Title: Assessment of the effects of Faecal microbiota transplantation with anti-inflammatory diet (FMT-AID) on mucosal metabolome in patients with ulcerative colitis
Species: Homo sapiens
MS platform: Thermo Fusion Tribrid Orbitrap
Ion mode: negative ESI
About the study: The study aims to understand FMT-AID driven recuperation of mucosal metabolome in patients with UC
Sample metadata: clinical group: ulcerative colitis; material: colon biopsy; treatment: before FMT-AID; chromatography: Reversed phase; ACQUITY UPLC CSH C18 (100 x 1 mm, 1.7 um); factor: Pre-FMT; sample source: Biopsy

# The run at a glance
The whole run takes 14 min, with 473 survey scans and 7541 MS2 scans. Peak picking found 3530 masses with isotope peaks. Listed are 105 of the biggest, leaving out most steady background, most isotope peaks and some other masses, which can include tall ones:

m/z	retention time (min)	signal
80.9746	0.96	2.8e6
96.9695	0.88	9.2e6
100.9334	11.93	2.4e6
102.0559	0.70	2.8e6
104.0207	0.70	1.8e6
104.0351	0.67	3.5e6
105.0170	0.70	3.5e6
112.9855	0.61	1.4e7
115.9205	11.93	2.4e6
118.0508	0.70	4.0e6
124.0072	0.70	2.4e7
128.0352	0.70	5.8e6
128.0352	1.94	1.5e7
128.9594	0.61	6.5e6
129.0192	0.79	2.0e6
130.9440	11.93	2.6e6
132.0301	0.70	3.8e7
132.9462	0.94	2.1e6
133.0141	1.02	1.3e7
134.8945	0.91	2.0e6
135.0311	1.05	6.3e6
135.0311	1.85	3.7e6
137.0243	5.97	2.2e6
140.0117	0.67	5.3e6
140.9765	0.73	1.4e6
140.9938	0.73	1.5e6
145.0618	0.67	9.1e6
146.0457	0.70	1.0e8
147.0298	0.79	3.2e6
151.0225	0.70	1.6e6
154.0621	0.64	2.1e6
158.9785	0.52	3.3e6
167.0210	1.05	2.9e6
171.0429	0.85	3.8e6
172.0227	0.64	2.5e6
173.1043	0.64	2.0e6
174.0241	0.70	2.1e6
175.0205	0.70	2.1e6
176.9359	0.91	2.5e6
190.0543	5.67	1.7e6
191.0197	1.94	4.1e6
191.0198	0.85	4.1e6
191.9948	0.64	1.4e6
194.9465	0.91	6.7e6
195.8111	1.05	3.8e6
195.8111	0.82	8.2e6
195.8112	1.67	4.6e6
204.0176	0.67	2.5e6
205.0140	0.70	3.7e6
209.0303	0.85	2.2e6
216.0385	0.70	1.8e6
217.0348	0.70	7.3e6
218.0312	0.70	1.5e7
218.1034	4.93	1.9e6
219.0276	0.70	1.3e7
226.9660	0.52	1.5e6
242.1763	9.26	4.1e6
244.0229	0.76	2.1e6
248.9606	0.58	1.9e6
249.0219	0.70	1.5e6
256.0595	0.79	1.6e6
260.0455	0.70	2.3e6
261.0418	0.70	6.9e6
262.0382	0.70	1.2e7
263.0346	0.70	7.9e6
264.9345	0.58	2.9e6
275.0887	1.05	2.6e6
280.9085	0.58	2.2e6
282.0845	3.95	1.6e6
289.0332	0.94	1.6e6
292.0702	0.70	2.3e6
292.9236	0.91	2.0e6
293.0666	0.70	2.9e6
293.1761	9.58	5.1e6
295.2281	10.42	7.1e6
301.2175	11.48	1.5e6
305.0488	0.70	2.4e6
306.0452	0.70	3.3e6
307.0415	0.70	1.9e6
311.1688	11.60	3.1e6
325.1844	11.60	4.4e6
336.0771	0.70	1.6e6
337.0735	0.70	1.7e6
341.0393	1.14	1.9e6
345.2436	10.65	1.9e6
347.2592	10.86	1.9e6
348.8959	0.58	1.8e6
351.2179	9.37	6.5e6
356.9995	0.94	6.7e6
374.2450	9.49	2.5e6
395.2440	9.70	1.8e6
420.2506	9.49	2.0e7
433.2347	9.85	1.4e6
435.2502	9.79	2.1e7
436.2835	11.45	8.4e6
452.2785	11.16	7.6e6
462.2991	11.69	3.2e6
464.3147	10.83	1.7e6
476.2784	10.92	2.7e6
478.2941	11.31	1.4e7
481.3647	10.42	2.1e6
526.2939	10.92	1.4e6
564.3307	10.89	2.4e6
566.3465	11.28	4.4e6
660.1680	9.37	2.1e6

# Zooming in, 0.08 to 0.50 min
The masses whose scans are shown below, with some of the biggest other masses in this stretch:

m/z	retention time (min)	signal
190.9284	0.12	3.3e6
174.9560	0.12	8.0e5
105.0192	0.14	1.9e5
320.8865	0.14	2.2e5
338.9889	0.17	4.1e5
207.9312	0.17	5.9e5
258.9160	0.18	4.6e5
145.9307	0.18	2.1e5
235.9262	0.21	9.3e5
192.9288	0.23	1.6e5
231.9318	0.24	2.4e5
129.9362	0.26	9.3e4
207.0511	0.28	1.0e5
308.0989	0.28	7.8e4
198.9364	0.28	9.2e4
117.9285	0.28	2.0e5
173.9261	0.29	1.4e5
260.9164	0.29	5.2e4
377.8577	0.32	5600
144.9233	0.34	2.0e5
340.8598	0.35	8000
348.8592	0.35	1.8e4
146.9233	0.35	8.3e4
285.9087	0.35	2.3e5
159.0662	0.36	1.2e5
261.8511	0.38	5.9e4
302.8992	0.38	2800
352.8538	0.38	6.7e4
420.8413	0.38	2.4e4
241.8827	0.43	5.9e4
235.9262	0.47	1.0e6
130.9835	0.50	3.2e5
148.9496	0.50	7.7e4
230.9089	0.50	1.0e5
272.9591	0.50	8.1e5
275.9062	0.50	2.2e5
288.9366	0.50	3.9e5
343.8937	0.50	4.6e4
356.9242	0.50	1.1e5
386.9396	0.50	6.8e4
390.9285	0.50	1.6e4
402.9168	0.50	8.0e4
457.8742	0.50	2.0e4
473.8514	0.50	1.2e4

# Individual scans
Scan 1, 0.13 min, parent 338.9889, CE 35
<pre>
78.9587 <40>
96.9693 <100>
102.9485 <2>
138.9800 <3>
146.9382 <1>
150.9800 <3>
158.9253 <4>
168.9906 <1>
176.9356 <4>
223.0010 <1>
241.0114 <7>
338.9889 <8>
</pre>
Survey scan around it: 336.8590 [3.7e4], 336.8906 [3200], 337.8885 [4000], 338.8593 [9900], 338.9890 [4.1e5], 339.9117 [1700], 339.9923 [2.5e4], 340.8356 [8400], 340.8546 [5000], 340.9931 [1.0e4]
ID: Likely formula C6H14O12P2 ([M-H]-, ion C6H13O12P2-). Likely class: Organooxygen compounds.
Peak assignments: m/z 78.9587 O3P-; m/z 96.9693 H2O4P-; m/z 241.0114 C6H10O8P-; m/z 338.9889 precursor

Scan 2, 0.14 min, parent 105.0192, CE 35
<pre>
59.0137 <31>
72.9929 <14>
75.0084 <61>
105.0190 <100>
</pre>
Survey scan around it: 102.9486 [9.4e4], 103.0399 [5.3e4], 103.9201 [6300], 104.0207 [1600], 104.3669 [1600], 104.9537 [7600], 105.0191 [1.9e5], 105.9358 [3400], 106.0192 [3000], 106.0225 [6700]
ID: The ion is C3H5O4-.
Peak assignments: m/z 59.0137 C2H3O2-; m/z 72.9929 C2HO3-; m/z 75.0084 C2H3O3-; m/z 105.0190 precursor

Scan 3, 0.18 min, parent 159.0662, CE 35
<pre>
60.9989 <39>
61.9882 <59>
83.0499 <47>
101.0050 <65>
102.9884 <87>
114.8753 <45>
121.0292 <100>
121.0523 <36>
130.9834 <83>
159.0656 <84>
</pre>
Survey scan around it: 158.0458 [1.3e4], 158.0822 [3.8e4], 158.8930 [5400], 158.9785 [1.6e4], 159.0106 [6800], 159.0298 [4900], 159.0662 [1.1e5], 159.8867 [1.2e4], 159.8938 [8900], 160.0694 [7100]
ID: Best ion formula, uncertain: C7H11O4-. Much of the strong signal is not assigned to this ion.

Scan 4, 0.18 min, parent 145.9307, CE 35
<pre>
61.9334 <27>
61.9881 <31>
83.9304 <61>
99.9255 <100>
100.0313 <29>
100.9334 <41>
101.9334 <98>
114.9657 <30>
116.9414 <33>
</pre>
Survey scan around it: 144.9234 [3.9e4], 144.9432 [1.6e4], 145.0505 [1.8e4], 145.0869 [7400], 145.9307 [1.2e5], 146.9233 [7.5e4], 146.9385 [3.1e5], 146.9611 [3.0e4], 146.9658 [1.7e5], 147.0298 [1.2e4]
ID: Reads as inorganic or metal-containing ion.

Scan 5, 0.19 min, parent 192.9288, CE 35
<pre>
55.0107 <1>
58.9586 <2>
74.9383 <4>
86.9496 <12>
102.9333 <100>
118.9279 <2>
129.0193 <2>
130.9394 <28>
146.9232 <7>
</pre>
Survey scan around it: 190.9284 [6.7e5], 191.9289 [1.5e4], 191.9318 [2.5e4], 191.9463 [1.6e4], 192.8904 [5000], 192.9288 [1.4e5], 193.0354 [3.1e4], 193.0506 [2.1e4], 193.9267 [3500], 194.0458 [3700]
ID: Reads as inorganic or metal-containing ion.

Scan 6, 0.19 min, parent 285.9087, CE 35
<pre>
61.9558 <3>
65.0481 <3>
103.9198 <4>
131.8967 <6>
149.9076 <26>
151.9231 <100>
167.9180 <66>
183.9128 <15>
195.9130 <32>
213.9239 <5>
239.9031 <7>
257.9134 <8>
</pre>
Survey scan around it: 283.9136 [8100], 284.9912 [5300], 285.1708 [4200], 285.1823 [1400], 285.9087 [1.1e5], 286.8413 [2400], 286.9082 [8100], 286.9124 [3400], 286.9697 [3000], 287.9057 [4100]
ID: Reads as inorganic or metal-containing ion.

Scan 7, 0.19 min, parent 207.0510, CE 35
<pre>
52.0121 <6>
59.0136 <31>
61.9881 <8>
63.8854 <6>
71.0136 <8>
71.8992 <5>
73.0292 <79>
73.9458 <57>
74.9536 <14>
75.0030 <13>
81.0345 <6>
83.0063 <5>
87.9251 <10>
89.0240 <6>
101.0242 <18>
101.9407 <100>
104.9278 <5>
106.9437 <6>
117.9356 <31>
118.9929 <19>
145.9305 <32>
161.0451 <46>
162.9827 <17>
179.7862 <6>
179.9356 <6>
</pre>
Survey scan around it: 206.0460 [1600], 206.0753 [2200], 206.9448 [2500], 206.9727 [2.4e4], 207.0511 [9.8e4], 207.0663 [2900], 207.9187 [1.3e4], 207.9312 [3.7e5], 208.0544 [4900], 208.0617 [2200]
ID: The ion is C7H11O7-. Much of the strong signal is not assigned to this ion.

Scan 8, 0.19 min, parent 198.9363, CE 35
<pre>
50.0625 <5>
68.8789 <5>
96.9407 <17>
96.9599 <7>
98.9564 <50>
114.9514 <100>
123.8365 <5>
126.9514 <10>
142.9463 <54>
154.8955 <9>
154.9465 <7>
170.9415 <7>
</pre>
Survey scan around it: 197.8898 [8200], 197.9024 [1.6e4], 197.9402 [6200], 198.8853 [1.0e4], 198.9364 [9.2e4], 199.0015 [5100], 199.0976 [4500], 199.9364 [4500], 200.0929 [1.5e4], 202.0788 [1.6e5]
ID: Reads as inorganic or metal-containing ion.

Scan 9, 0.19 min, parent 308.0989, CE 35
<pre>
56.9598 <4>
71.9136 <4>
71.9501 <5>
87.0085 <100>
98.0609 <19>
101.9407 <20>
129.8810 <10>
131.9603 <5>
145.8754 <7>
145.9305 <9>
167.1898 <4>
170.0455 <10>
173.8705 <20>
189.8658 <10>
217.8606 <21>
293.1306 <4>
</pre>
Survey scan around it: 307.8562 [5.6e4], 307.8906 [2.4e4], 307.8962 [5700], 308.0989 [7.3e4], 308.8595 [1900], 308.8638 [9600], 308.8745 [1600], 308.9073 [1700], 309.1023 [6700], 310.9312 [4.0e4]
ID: The ion is C11H18NO9-. Likely class: Organooxygen compounds. A better scan would help confirm this. The spectrum may be mixed.
Peak assignments: m/z 87.0085 C3H3O3-; m/z 98.0609 C5H8NO-; m/z 170.0455 C7H8NO4-

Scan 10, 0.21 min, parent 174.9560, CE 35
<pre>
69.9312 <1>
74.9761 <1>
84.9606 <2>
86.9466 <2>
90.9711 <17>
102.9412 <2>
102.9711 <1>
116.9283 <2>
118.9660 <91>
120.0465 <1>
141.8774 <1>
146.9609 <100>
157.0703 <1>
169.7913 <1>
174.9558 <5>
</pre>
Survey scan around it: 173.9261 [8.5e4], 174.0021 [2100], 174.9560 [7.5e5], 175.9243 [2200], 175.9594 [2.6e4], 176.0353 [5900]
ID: Likely calcium adduct ion: CaC3H3O6-.

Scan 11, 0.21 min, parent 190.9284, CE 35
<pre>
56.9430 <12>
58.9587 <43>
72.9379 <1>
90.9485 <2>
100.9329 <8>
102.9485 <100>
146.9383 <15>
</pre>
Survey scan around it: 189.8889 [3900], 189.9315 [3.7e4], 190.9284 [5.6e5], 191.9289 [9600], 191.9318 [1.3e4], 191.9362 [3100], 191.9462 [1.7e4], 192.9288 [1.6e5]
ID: Reads as inorganic or metal-containing ion.

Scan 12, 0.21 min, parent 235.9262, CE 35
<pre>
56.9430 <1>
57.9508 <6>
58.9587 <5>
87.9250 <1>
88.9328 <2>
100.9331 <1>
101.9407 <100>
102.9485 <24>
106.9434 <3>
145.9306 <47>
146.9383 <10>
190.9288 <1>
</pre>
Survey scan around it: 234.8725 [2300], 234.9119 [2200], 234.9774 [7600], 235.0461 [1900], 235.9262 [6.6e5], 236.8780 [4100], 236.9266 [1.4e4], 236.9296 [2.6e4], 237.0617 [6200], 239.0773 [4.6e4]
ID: Reads as inorganic or metal-containing ion.

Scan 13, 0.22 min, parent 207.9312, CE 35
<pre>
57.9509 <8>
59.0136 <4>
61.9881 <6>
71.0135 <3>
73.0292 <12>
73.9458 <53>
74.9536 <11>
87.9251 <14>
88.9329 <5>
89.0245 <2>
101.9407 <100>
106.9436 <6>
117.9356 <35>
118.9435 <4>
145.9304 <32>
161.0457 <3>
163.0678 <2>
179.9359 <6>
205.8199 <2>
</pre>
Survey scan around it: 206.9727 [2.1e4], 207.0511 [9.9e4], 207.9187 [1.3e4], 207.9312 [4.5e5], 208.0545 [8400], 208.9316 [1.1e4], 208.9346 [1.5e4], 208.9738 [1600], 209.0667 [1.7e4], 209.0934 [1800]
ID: Reads as inorganic or metal-containing ion.

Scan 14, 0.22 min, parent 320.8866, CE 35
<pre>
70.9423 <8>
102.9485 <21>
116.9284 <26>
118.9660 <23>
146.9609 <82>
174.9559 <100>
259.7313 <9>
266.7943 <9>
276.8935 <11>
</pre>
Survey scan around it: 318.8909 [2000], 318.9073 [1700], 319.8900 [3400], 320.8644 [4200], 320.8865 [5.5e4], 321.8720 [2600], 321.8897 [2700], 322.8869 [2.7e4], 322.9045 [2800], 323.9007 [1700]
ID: Reads as inorganic or metal-containing ion.

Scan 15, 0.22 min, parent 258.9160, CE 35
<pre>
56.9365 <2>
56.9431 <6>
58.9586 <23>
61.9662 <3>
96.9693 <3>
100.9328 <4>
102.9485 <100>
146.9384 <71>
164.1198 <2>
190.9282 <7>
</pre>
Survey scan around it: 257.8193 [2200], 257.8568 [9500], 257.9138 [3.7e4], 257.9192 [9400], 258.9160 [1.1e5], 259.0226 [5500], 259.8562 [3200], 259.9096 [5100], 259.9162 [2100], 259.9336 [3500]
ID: Reads as inorganic or metal-containing ion.

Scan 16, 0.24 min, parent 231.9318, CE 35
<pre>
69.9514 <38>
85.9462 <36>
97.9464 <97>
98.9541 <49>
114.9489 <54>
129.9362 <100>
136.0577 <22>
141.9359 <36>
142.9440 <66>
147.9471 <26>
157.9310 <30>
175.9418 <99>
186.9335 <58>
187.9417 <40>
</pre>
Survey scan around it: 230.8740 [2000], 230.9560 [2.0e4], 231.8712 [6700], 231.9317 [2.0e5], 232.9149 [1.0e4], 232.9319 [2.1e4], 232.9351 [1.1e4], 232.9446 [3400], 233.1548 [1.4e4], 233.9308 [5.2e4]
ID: Reads as inorganic or metal-containing ion.

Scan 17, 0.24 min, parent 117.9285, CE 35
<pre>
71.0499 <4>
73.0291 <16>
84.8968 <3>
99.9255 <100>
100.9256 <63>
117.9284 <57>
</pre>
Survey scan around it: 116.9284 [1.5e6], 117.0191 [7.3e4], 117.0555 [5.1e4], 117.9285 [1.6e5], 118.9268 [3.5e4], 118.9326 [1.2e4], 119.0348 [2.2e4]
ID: Reads as inorganic or metal-containing ion.

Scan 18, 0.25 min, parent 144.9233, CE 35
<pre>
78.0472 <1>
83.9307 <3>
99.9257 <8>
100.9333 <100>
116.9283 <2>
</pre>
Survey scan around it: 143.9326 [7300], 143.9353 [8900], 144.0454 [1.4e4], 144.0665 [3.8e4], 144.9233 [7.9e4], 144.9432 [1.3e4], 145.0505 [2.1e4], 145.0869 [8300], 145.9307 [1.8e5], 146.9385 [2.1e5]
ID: Reads as inorganic or metal-containing ion.

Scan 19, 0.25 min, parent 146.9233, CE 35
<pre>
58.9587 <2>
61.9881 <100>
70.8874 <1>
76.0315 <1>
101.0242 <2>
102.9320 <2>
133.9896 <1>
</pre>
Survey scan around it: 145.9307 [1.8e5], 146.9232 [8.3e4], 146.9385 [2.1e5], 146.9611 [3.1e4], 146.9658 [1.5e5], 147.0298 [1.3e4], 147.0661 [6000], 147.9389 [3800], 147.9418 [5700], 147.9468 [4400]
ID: Reads as inorganic or metal-containing ion. A better scan would help confirm this. The spectrum may be mixed.

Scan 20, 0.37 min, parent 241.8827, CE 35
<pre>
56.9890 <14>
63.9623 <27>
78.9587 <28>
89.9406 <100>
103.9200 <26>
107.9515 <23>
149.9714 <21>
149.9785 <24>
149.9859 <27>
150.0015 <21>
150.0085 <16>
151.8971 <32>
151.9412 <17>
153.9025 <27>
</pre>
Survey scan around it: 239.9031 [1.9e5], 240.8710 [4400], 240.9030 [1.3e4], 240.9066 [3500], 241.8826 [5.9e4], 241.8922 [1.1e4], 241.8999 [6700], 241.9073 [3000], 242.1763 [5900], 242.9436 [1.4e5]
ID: Reads as inorganic or metal-containing ion.

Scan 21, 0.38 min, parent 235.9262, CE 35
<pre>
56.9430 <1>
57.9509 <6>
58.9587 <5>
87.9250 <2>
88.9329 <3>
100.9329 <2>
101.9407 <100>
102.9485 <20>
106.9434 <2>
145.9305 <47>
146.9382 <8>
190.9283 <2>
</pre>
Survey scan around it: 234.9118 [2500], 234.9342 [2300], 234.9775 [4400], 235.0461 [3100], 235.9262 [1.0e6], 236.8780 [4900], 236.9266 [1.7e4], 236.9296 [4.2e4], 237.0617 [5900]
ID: Reads as inorganic or metal-containing ion.

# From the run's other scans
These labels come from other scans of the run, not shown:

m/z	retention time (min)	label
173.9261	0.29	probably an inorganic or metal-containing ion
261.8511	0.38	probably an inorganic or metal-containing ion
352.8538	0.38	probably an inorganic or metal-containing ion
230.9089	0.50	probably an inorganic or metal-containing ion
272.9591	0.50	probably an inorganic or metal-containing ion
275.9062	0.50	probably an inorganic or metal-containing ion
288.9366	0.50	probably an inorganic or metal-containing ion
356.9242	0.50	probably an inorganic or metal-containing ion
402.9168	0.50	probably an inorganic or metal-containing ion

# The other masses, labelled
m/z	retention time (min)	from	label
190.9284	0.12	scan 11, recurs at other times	probably an inorganic or metal-containing ion (perhaps background, or a peak's tail)
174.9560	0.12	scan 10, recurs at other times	probably a calcium adduct ion (perhaps background, or a peak's tail)
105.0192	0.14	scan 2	C3H5O4-
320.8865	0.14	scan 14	probably an inorganic or metal-containing ion
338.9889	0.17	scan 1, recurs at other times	probably C6H14O12P2 [M-H]- (perhaps background, or a peak's tail)
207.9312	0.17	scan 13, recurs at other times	probably an inorganic or metal-containing ion (perhaps background, or a peak's tail)
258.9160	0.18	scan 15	probably an inorganic or metal-containing ion
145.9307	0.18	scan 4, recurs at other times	probably an inorganic or metal-containing ion (perhaps background, or a peak's tail)
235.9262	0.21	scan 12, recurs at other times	probably an inorganic or metal-containing ion (perhaps background, or a peak's tail)
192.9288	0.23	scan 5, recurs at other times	probably an inorganic or metal-containing ion (perhaps background, or a peak's tail)
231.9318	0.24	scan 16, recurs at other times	probably an inorganic or metal-containing ion (perhaps background, or a peak's tail)
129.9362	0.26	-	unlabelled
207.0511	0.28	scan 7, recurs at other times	probably C7H11O7- (the spectrum may be mixed) (perhaps background, or a peak's tail)
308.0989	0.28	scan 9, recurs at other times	probably C11H18NO9- (the spectrum may be mixed) (perhaps background, or a peak's tail)
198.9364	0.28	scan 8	probably an inorganic or metal-containing ion
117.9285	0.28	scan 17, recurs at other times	probably an inorganic or metal-containing ion (perhaps background, or a peak's tail)
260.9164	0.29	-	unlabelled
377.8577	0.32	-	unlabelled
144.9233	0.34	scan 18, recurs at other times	probably an inorganic or metal-containing ion (perhaps background, or a peak's tail)
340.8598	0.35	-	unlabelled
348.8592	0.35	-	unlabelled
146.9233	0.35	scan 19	probably an inorganic or metal-containing ion
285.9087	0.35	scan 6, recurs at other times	probably an inorganic or metal-containing ion (perhaps background, or a peak's tail)
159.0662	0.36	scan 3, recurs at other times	tentatively C7H11O4- (the spectrum may be mixed) (perhaps background, or a peak's tail)
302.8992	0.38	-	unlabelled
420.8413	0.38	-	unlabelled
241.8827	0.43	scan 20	probably an inorganic or metal-containing ion
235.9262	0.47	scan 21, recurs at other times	probably an inorganic or metal-containing ion (perhaps background, or a peak's tail)
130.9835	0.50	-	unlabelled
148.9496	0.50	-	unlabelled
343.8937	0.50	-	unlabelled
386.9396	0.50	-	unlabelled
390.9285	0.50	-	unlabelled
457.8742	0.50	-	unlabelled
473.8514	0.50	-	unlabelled